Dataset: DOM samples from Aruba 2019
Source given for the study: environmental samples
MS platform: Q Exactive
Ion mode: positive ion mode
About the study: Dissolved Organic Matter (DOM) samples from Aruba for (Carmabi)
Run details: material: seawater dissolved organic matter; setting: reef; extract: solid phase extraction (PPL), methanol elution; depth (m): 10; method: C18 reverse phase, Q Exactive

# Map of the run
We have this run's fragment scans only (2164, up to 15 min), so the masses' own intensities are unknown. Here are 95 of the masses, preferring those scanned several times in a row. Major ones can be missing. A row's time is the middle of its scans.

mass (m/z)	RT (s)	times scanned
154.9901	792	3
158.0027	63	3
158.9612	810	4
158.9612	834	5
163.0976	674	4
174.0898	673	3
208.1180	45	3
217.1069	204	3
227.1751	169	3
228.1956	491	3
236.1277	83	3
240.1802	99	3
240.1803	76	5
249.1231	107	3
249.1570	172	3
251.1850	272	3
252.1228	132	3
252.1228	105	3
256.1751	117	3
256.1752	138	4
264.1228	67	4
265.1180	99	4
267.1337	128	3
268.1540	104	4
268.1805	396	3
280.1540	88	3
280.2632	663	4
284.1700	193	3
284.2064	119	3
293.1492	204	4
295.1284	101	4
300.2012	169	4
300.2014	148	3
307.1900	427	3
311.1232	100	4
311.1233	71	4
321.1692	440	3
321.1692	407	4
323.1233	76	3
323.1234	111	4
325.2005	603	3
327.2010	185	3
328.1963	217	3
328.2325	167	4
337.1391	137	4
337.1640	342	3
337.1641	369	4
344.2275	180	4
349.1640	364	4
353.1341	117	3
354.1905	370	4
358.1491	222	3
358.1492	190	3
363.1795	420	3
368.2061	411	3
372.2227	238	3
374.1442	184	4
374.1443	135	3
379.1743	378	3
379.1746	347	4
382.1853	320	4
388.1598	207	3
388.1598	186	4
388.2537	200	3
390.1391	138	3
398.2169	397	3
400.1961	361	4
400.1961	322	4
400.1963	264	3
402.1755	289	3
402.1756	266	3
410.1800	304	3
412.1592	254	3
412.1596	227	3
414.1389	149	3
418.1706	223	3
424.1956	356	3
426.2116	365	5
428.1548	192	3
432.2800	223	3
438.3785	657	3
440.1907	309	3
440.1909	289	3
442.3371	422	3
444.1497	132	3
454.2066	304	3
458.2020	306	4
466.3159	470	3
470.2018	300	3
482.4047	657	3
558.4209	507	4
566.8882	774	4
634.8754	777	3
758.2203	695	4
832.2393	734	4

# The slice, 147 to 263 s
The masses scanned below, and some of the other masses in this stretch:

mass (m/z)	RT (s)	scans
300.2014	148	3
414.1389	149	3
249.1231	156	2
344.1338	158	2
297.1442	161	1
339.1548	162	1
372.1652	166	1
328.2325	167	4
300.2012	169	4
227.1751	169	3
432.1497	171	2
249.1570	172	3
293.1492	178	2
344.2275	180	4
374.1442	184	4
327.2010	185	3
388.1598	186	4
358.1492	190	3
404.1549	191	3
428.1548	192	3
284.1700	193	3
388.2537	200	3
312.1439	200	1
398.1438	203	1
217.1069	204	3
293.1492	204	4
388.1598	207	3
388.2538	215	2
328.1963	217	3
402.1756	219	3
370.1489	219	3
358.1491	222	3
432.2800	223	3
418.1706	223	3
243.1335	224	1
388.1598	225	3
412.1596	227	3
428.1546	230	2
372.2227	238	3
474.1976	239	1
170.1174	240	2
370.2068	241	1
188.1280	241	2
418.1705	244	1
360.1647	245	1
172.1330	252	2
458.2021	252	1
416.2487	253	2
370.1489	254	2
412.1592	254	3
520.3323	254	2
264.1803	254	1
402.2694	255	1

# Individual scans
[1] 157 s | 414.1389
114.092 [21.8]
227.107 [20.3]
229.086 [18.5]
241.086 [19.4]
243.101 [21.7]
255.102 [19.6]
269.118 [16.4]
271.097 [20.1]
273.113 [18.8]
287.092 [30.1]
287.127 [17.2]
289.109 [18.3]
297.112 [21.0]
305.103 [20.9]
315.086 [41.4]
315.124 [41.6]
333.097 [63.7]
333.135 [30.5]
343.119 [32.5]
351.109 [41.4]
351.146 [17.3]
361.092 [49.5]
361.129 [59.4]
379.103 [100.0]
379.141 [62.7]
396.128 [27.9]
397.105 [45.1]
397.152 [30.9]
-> Composition C18H24NO10+; not identified further. Confidence 0.96.
Annotated peaks: 379.103 C18H19O9+ loss of H2O + NH3 | 361.092 C18H17O8+ loss of 2 H2O + NH3 | 351.109 C17H19O8+ loss of CH5NO2 | 333.097 C17H17O7+ | 315.086 C17H15O6+ | 305.103 C16H17O6+ loss of C2H7NO4 | 287.092 C16H15O5+ | 273.113 C16H17O4+ loss of C2H7NO6 | 271.097 C16H15O4+ | 269.118 C17H17O3+ | 255.102 C16H15O3+ | 243.101 C15H15O3+ loss of C3H9NO7 | 241.086 C15H13O3+ | 229.086 C14H13O3+ loss of C4H11NO7 | 227.107 C15H15O2+ loss of C3H9NO8

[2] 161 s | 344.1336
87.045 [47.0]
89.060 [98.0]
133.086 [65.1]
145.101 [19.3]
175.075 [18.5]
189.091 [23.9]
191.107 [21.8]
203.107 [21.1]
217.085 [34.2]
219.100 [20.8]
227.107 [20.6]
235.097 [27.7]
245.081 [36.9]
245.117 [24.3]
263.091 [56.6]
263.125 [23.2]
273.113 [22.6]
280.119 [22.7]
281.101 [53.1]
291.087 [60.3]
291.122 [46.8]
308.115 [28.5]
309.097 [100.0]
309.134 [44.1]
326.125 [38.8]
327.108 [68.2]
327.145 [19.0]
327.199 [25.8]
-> Composition C15H22NO8+; not identified further. Confidence 1.00.
Annotated peaks: 327.108 C15H19O8+ loss of NH3 | 326.125 C15H20NO7+ loss of H2O | 309.097 C15H17O7+ loss of H2O + NH3 | 291.087 C15H15O6+ loss of 2 H2O + NH3 | 280.119 C14H18NO5+ loss of CH2O2 + H2O | 245.081 C14H13O4+ | 235.097 C13H15O4+ loss of C2H7NO4 | 217.085 C13H13O3+ | 203.107 C13H15O2+ loss of C2H7NO6 | 191.107 C12H15O2+ loss of C3H7NO6 | 189.091 C12H13O2+ loss of C3H9NO6 | 175.075 C11H11O2+ loss of C4H11NO6 | 145.101 C11H13+ loss of C4H9NO8 | 133.086 C6H13O3+ | 89.060 C4H9O2+ | 87.045 C4H7O2+

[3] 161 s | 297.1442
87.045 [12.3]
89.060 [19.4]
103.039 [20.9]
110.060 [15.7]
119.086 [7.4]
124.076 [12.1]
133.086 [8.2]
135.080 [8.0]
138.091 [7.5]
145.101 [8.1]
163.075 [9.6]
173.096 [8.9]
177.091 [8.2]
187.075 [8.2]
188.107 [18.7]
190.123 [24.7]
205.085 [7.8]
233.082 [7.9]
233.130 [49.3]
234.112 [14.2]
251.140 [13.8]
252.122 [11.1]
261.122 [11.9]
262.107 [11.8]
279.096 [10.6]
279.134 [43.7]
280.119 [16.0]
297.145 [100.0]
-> Composition C14H21N2O5+; not identified further. Confidence 0.99.
Annotated peaks: 297.145 precursor | 279.134 C14H19N2O4+ loss of H2O | 262.107 C14H16NO4+ loss of H2O + NH3 | 251.140 C13H19N2O3+ loss of CH2O2 | 234.112 C13H16NO3+ loss of CH5NO2 | 233.130 C13H17N2O2+ loss of CH2O2 + H2O | 233.082 C13H13O4+ | 190.123 C12H16NO+ loss of C2H5NO4 | 188.107 C12H14NO+ loss of C2H7NO4 | 187.075 C12H11O2+ | 177.091 C11H13O2+ loss of C3H8N2O3 | 173.096 C12H13O+ loss of C2H8N2O4 | 163.075 C10H11O2+ loss of C4H10N2O3 | 145.101 C11H13+ loss of C3H8N2O5 | 138.091 C8H12NO+ loss of C6H9NO4 | 135.080 C9H11O+ loss of C5H10N2O4 | 133.086 C6H13O3+ loss of C8H8N2O2 | 124.076 C7H10NO+ loss of C7H11NO4 | 119.086 C9H11+ loss of C5H10N2O5 | 110.060 C6H8NO+ loss of C8H13NO4 | 103.039 C4H7O3+ loss of C10H14N2O2 | 89.060 C4H9O2+ | 87.045 C4H7O2+

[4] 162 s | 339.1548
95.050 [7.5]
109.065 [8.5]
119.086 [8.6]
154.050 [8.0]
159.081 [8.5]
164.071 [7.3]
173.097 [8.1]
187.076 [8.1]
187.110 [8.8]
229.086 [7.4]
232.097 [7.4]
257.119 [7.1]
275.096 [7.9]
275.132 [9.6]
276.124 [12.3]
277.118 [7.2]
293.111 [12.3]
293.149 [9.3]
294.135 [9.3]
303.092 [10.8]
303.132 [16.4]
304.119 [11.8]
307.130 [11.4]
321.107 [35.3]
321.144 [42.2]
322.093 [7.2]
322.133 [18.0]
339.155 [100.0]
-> Composition C16H23N2O6+; not identified further. Confidence 0.94.
Annotated peaks: 339.155 precursor | 321.144 C16H21N2O5+ loss of H2O | 307.130 C15H19N2O5+ loss of CH4O | 304.119 C16H18NO5+ loss of H2O + NH3 | 294.135 C15H20NO5+ loss of CH3NO | 293.149 C15H21N2O4+ loss of CH2O2 | 277.118 C14H17N2O4+ loss of C2H6O2 | 276.124 C15H18NO4+ loss of CH5NO2 | 232.097 C13H14NO3+ loss of C3H9NO3 | 229.086 C14H13O3+ | 187.076 C12H11O2+ loss of C4H12N2O4 | 173.097 C12H13O+ loss of C4H10N2O5 | 164.071 C9H10NO2+ loss of C7H13NO4 | 159.081 C11H11O+ loss of C5H12N2O5 | 154.050 C7H8NO3+ loss of C9H15NO3 | 119.086 C9H11+ | 109.065 C7H9O+ | 95.050 C6H7O+

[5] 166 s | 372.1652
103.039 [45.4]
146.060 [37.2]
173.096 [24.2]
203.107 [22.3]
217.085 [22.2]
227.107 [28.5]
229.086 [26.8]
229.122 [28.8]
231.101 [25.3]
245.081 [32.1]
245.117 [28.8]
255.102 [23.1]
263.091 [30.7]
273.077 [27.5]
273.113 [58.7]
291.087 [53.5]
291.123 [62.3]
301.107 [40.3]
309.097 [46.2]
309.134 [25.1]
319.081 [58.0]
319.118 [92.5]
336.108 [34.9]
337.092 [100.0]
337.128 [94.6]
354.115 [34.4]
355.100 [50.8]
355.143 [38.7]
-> Composition C17H26NO8+; not identified further. Confidence 1.00.
Annotated peaks: 337.128 C17H21O7+ loss of H2O + NH3 | 319.118 C17H19O6+ loss of 2 H2O + NH3 | 309.134 C16H21O6+ loss of CH5NO2 | 309.097 C15H17O7+ | 301.107 C17H17O5+ | 291.123 C16H19O5+ | 291.087 C15H15O6+ | 273.113 C16H17O4+ | 273.077 C15H13O5+ | 263.091 C14H15O5+ | 255.102 C16H15O3+ | 245.117 C15H17O3+ | 245.081 C14H13O4+ | 229.122 C15H17O2+ | 229.086 C14H13O3+ | 227.107 C15H15O2+ | 203.107 C13H15O2+ loss of C4H11NO6 | 173.096 C12H13O+ loss of C5H13NO7 | 103.039 C4H7O3+

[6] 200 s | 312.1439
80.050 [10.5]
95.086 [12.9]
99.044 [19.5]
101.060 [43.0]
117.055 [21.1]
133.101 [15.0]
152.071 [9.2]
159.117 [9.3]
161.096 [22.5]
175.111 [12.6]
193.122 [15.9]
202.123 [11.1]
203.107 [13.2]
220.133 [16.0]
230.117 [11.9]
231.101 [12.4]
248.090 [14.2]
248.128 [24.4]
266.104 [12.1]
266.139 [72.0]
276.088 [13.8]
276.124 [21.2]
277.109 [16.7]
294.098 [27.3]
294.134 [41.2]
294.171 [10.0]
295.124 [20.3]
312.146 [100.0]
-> Likely formula C15H21NO6 ([M+H]+, ion C15H22NO6+). Confidence 0.89.
Annotated peaks: 312.146 precursor | 294.134 C15H20NO5+ loss of H2O | 276.124 C15H18NO4+ loss of 2 H2O | 266.139 C14H20NO4+ loss of CH2O2 | 248.128 C14H18NO3+ loss of CH2O2 + H2O | 231.101 C14H15O3+ | 230.117 C14H16NO2+ | 220.133 C13H18NO2+ loss of C2H4O4 | 203.107 C13H15O2+ loss of C2H7NO4 | 202.123 C13H16NO+ loss of C2H6O5 | 193.122 C12H17O2+ loss of C3H5NO4 | 175.111 C12H15O+ loss of C3H7NO5 | 161.096 C11H13O+ loss of C4H9NO5 | 159.117 C12H15+ loss of C3H7NO6 | 152.071 C8H10NO2+ loss of C7H12O4 | 133.101 C10H13+ loss of C5H9NO6 | 117.055 C5H9O3+ loss of C10H13NO3 | 101.060 C5H9O2+ | 99.044 C5H7O2+ | 95.086 C7H11+ | 80.050 C5H6N+

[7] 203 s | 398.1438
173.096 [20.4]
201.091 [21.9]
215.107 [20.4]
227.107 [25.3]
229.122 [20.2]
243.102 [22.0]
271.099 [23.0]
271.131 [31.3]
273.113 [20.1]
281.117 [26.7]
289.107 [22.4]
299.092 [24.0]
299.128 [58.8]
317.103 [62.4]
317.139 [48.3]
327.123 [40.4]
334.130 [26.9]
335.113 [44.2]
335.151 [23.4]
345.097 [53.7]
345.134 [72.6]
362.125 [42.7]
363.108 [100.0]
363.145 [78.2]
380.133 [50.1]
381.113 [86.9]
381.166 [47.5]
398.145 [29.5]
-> Composition C18H24NO9+; not identified further. Confidence 0.95.
Annotated peaks: 398.145 precursor | 363.108 C18H19O8+ loss of H2O + NH3 | 345.097 C18H17O7+ loss of 2 H2O + NH3 | 335.113 C17H19O7+ loss of CH5NO2 | 334.130 C17H20NO6+ loss of CH2O2 + H2O | 317.103 C17H17O6+ | 299.092 C17H15O5+ | 289.107 C16H17O5+ loss of C2H7NO4 | 273.113 C16H17O4+ loss of C2H7NO5 | 243.102 C15H15O3+ loss of C3H9NO6 | 229.122 C15H17O2+ loss of C3H7NO7 | 227.107 C15H15O2+ loss of C3H9NO7 | 215.107 C14H15O2+ loss of C4H9NO7 | 201.091 C13H13O2+ loss of C5H11NO7 | 173.096 C12H13O+

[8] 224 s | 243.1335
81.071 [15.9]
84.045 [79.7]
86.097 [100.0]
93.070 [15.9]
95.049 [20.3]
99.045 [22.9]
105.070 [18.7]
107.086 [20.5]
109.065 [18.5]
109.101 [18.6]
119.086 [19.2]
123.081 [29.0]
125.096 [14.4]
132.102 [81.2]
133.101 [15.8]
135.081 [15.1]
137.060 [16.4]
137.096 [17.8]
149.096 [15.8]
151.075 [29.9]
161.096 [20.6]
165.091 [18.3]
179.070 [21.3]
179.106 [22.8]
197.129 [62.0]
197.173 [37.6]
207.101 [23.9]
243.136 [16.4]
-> Best ion formula, uncertain: C11H19N2O4+. Confidence 0.70. Class: Carboxylic acids and derivatives.
Annotated peaks: 243.136 precursor | 197.129 C10H17N2O2+ loss of CH2O2 | 179.070 C10H11O3+ | 165.091 C10H13O2+ loss of CH6N2O2 | 151.075 C9H11O2+ loss of C2H8N2O2 | 149.096 C10H13O+ loss of CH6N2O3 | 137.096 C9H13O+ loss of C2H6N2O3 | 137.060 C8H9O2+ loss of C3H10N2O2 | 135.081 C9H11O+ loss of C2H8N2O3 | 133.101 C10H13+ loss of CH6N2O4 | 132.102 C6H14NO2+ loss of C5H5NO2 | 125.096 C8H13O+ loss of C3H6N2O3 | 123.081 C8H11O+ loss of C3H8N2O3 | 119.086 C9H11+ loss of C2H8N2O4 | 109.101 C8H13+ loss of C3H6N2O4 | 109.065 C7H9O+ loss of C4H10N2O3 | 107.086 C8H11+ loss of C3H8N2O4 | 105.070 C8H9+ loss of C3H10N2O4 | 99.045 C5H7O2+ loss of C6H12N2O2 | 95.049 C6H7O+ loss of C5H12N2O3 | 93.070 C7H9+ loss of C4H10N2O4 | 86.097 C5H12N+ loss of C6H7NO4 | 84.045 C4H6NO+ loss of C7H13NO3 | 81.071 C6H9+ loss of C5H10N2O4

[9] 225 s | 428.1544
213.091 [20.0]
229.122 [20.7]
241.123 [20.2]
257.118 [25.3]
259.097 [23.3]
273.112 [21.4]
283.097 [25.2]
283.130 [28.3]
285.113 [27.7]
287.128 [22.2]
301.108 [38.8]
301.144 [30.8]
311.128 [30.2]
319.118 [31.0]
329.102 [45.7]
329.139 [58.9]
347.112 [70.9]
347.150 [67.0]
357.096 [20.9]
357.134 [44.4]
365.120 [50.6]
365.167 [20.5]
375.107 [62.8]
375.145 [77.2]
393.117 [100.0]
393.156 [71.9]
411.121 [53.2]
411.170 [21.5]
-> Likely formula C19H22O10 ([M+NH4]+, ion C19H26NO10+). Confidence 0.90.
Annotated peaks: 393.117 C19H21O9+ loss of H2O + NH3 | 347.112 C18H19O7+ | 329.102 C18H17O6+ | 319.118 C17H19O6+ loss of C2H7NO4 | 301.144 C18H21O4+ loss of CH5NO6 | 301.108 C17H17O5+ | 287.128 C17H19O4+ loss of C2H7NO6 | 285.113 C17H17O4+ | 283.097 C17H15O4+ | 273.112 C16H17O4+ loss of C3H9NO6 | 259.097 C15H15O4+ loss of C4H11NO6 | 257.118 C16H17O3+ loss of C3H9NO7 | 241.123 C16H17O2+ loss of C3H9NO8 | 229.122 C15H17O2+ loss of C4H9NO8 | 213.091 C14H13O2+

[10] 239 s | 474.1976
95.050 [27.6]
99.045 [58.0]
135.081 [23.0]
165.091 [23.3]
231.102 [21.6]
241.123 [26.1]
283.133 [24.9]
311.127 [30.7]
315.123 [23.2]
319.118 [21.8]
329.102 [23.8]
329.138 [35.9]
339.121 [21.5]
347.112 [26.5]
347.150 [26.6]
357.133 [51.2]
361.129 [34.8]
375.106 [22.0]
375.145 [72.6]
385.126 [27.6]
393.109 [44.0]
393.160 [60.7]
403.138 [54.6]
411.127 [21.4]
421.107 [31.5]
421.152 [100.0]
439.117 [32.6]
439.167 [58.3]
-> Likely formula C21H28O11 ([M+NH4]+, ion C21H32NO11+). Confidence 0.91.
Annotated peaks: 403.138 C21H23O8+ | 375.145 C20H23O7+ | 361.129 C19H21O7+ | 347.150 C19H23O6+ | 347.112 C18H19O7+ | 329.138 C19H21O5+ | 329.102 C18H17O6+ | 315.123 C18H19O5+ | 311.127 C19H19O4+ | 283.133 C18H19O3+ | 241.123 C16H17O2+ | 231.102 C14H15O3+ | 165.091 C10H13O2+ | 135.081 C9H11O+ | 99.045 C5H7O2+ | 95.050 C6H7O+

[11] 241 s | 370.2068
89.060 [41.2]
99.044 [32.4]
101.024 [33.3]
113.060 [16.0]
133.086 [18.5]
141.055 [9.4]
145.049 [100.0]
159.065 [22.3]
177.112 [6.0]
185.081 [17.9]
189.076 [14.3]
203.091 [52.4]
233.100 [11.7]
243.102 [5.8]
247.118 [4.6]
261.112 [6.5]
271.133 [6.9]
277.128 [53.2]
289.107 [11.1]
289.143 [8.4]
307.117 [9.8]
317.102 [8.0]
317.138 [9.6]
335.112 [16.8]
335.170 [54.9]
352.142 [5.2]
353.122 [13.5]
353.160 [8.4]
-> Likely formula C15H28O9 ([M+NH4]+, ion C15H32NO9+). Confidence 0.98.
Annotated peaks: 335.170 C15H27O8+ loss of H2O + NH3 | 277.128 C12H21O7+ | 203.091 C9H15O5+ | 189.076 C8H13O5+ | 185.081 C9H13O4+ | 177.112 C8H17O4+ loss of C7H15NO5 | 159.065 C7H11O4+ | 145.049 C6H9O4+ | 141.055 C7H9O3+ | 133.086 C6H13O3+ | 113.060 C6H9O2+ | 101.024 C4H5O3+ | 99.044 C5H7O2+ | 89.060 C4H9O2+

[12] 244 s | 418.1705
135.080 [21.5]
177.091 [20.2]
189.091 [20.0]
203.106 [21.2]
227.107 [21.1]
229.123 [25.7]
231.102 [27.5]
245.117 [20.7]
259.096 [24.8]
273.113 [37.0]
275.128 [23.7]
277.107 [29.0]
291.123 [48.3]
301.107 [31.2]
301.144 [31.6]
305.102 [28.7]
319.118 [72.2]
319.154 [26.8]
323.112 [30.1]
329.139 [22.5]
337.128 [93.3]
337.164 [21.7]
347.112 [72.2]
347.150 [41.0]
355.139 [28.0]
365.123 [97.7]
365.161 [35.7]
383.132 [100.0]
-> Likely formula C18H24O10 ([M+NH4]+, ion C18H28NO10+). Confidence 0.93.
Annotated peaks: 365.123 C18H21O8+ loss of 2 H2O + NH3 | 355.139 C17H23O8+ loss of CH5NO2 | 347.112 C18H19O7+ | 337.128 C17H21O7+ | 323.112 C16H19O7+ | 319.118 C17H19O6+ | 305.102 C16H17O6+ | 301.107 C17H17O5+ | 291.123 C16H19O5+ | 277.107 C15H17O5+ | 275.128 C16H19O4+ | 273.113 C16H17O4+ | 259.096 C15H15O4+ | 245.117 C15H17O3+ | 229.123 C15H17O2+ | 227.107 C15H15O2+ | 203.106 C13H15O2+ | 189.091 C12H13O2+ | 177.091 C11H13O2+ | 135.080 C9H11O+

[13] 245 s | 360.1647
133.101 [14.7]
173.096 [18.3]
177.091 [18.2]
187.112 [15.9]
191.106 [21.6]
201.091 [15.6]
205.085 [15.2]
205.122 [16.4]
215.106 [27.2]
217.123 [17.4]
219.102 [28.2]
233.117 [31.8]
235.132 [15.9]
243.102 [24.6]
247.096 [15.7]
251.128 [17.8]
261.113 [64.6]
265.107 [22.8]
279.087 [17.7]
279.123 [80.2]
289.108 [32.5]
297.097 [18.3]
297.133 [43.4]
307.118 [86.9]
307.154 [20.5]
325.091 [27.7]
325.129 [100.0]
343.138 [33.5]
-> Likely formula C16H22O8 ([M+NH4]+, ion C16H26NO8+). Confidence 0.99.
Annotated peaks: 325.129 C16H21O7+ loss of H2O + NH3 | 307.118 C16H19O6+ loss of 2 H2O + NH3 | 297.133 C15H21O6+ loss of CH5NO2 | 297.097 C14H17O7+ | 289.108 C16H17O5+ | 279.123 C15H19O5+ | 279.087 C14H15O6+ | 265.107 C14H17O5+ | 261.113 C15H17O4+ | 251.128 C14H19O4+ loss of C2H7NO4 | 247.096 C14H15O4+ | 243.102 C15H15O3+ | 235.132 C14H19O3+ loss of C2H7NO5 | 233.117 C14H17O3+ | 219.102 C13H15O3+ | 217.123 C14H17O2+ | 215.106 C14H15O2+ | 201.091 C13H13O2+ | 191.106 C12H15O2+ loss of C4H11NO6 | 187.112 C13H15O+ | 177.091 C11H13O2+ loss of C5H13NO6 | 173.096 C12H13O+ | 133.101 C10H13+

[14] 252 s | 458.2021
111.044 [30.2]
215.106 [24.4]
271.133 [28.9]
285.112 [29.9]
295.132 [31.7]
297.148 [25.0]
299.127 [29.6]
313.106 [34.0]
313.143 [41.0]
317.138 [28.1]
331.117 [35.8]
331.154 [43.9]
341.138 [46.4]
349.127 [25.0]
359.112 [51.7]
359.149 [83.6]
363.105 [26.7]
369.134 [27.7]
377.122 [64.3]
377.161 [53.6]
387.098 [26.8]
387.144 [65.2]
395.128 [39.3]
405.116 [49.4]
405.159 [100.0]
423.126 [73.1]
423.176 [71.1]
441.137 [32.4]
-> Likely formula C21H28O10 ([M+NH4]+, ion C21H32NO10+).

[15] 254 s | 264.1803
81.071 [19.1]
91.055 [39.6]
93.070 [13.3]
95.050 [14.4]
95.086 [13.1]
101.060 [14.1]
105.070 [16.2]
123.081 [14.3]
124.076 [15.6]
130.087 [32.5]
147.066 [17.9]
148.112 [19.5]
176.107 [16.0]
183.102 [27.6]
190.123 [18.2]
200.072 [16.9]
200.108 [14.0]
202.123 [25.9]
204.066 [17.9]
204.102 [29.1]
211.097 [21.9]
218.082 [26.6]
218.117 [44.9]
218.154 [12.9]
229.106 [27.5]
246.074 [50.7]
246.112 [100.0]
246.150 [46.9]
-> Best ion formula, uncertain: C12H26NO5+. This spectrum alone may not be enough to confirm it.

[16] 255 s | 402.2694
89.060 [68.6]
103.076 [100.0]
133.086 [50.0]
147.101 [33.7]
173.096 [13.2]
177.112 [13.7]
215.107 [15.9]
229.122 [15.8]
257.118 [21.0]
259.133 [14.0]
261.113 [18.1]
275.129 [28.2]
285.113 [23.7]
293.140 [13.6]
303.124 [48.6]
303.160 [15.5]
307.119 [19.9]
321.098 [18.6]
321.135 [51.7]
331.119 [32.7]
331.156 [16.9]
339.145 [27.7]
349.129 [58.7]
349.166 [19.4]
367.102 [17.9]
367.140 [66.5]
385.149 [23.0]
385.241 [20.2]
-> Tentatively COCCOCCOCCOCCOCCOCCOCCOCCO or a related isomer (C17H36O9, [M+NH4]+). Much of the strong signal is not assigned to this ion.

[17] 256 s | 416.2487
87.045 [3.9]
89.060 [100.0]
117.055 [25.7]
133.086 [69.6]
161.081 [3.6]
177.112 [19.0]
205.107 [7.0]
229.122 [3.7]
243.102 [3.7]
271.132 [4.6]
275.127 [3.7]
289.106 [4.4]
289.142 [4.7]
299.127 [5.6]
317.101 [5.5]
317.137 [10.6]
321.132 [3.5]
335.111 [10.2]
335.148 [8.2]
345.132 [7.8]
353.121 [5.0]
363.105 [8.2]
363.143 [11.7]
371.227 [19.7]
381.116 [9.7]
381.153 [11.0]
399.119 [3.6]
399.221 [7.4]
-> Tentatively COC(=O)COCCOCCOCCOCCOCCOCCOCCO or a related isomer (C17H34O10, [M+NH4]+). Confidence 0.52. Class: Carboxylic acids and derivatives.
Annotated peaks: 371.227 C16H35O9+ loss of CH3NO | 205.107 C9H17O5+ | 177.112 C8H17O4+ | 133.086 C6H13O3+ | 117.055 C5H9O3+ | 89.060 C4H9O2+
Candidates for C17H34O10 [M+NH4]+, with the chance of each: COC(=O)COCCOCCOCCOCCOCCOCCOCCO: 0.38 | something else: 0.62

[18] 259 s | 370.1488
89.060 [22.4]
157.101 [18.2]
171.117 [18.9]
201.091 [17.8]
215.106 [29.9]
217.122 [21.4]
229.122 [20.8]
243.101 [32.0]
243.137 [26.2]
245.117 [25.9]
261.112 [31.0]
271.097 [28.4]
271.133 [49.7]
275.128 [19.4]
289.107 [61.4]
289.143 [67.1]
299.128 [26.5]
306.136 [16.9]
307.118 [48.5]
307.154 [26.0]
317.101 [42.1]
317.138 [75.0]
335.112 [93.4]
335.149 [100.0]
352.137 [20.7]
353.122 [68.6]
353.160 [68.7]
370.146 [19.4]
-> Likely formula C17H20O8 ([M+NH4]+, ion C17H24NO8+).

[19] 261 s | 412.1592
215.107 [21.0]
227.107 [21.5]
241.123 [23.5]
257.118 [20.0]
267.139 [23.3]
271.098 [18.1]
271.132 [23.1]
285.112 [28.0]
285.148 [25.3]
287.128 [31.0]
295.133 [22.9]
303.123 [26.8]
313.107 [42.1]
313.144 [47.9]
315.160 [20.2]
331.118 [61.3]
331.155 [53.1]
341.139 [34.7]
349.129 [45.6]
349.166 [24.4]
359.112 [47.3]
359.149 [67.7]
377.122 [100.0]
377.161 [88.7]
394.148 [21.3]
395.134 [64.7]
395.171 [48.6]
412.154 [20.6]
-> Likely formula C19H22O9 ([M+NH4]+, ion C19H26NO9+).

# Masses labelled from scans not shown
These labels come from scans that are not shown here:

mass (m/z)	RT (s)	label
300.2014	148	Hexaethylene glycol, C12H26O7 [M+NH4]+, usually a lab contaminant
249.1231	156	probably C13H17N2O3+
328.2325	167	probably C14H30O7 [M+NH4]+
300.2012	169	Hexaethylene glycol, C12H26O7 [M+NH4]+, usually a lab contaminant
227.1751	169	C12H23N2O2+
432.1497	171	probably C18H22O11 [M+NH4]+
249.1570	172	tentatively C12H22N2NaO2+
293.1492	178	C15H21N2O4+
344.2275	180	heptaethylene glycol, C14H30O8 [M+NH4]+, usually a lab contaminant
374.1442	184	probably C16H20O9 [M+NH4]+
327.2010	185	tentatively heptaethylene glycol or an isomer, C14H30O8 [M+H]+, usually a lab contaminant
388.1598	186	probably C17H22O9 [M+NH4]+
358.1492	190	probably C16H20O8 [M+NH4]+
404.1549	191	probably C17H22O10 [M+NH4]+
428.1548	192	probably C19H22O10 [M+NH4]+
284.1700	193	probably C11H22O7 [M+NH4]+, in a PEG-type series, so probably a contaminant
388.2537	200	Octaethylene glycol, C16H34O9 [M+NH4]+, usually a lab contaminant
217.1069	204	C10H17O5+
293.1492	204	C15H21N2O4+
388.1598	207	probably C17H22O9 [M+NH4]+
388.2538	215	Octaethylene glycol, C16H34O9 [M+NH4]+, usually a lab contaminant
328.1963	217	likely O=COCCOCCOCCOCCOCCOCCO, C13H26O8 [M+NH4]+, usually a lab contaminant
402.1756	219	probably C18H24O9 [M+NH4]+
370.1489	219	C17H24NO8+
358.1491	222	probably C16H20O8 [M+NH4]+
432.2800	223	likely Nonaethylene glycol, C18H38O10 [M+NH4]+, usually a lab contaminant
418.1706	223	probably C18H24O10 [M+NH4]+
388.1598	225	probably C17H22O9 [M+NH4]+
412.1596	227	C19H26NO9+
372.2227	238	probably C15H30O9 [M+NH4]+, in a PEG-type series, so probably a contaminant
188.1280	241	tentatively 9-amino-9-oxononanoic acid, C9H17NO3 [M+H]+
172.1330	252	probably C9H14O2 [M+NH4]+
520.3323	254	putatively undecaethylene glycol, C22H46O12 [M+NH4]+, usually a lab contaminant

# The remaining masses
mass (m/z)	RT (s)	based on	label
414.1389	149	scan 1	C18H24NO10+
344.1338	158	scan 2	C15H22NO8+
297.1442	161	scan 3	C14H21N2O5+
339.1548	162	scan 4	C16H23N2O6+
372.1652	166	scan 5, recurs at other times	C17H26NO8+ (perhaps background, or a peak's tail)
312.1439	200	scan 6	probably C15H21NO6 [M+H]+
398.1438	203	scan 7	C18H24NO9+
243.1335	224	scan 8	tentatively C11H19N2O4+
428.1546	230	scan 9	probably C19H22O10 [M+NH4]+
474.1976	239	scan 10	probably C21H28O11 [M+NH4]+
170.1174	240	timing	probably [M+H-H2O]+ of the molecule that gives 188.1280 (tentatively 9-amino-9-oxononanoic acid)
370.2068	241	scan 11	probably C15H28O9 [M+NH4]+
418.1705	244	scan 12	probably C18H24O10 [M+NH4]+
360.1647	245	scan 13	probably C16H22O8 [M+NH4]+
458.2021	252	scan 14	probably C21H28O10 [M+NH4]+
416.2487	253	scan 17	tentatively COC(=O)COCCOCCOCCOCCOCCOCCOCCO or an isomer, C17H34O10 [M+NH4]+, usually a lab contaminant
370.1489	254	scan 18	probably C17H20O8 [M+NH4]+
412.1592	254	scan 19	probably C19H22O9 [M+NH4]+
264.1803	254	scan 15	tentatively C12H26NO5+
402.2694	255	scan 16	tentatively COCCOCCOCCOCCOCCOCCOCCOCCO or an isomer, C17H36O9 [M+NH4]+ (the spectrum may be mixed), usually a lab contaminant

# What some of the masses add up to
- At 241 s, 2 masses probably come from one molecule, tentatively 9-amino-9-oxononanoic acid (C9H17NO3): 188.1280 [M+H]+ and 170.1174 [M+H-H2O]+.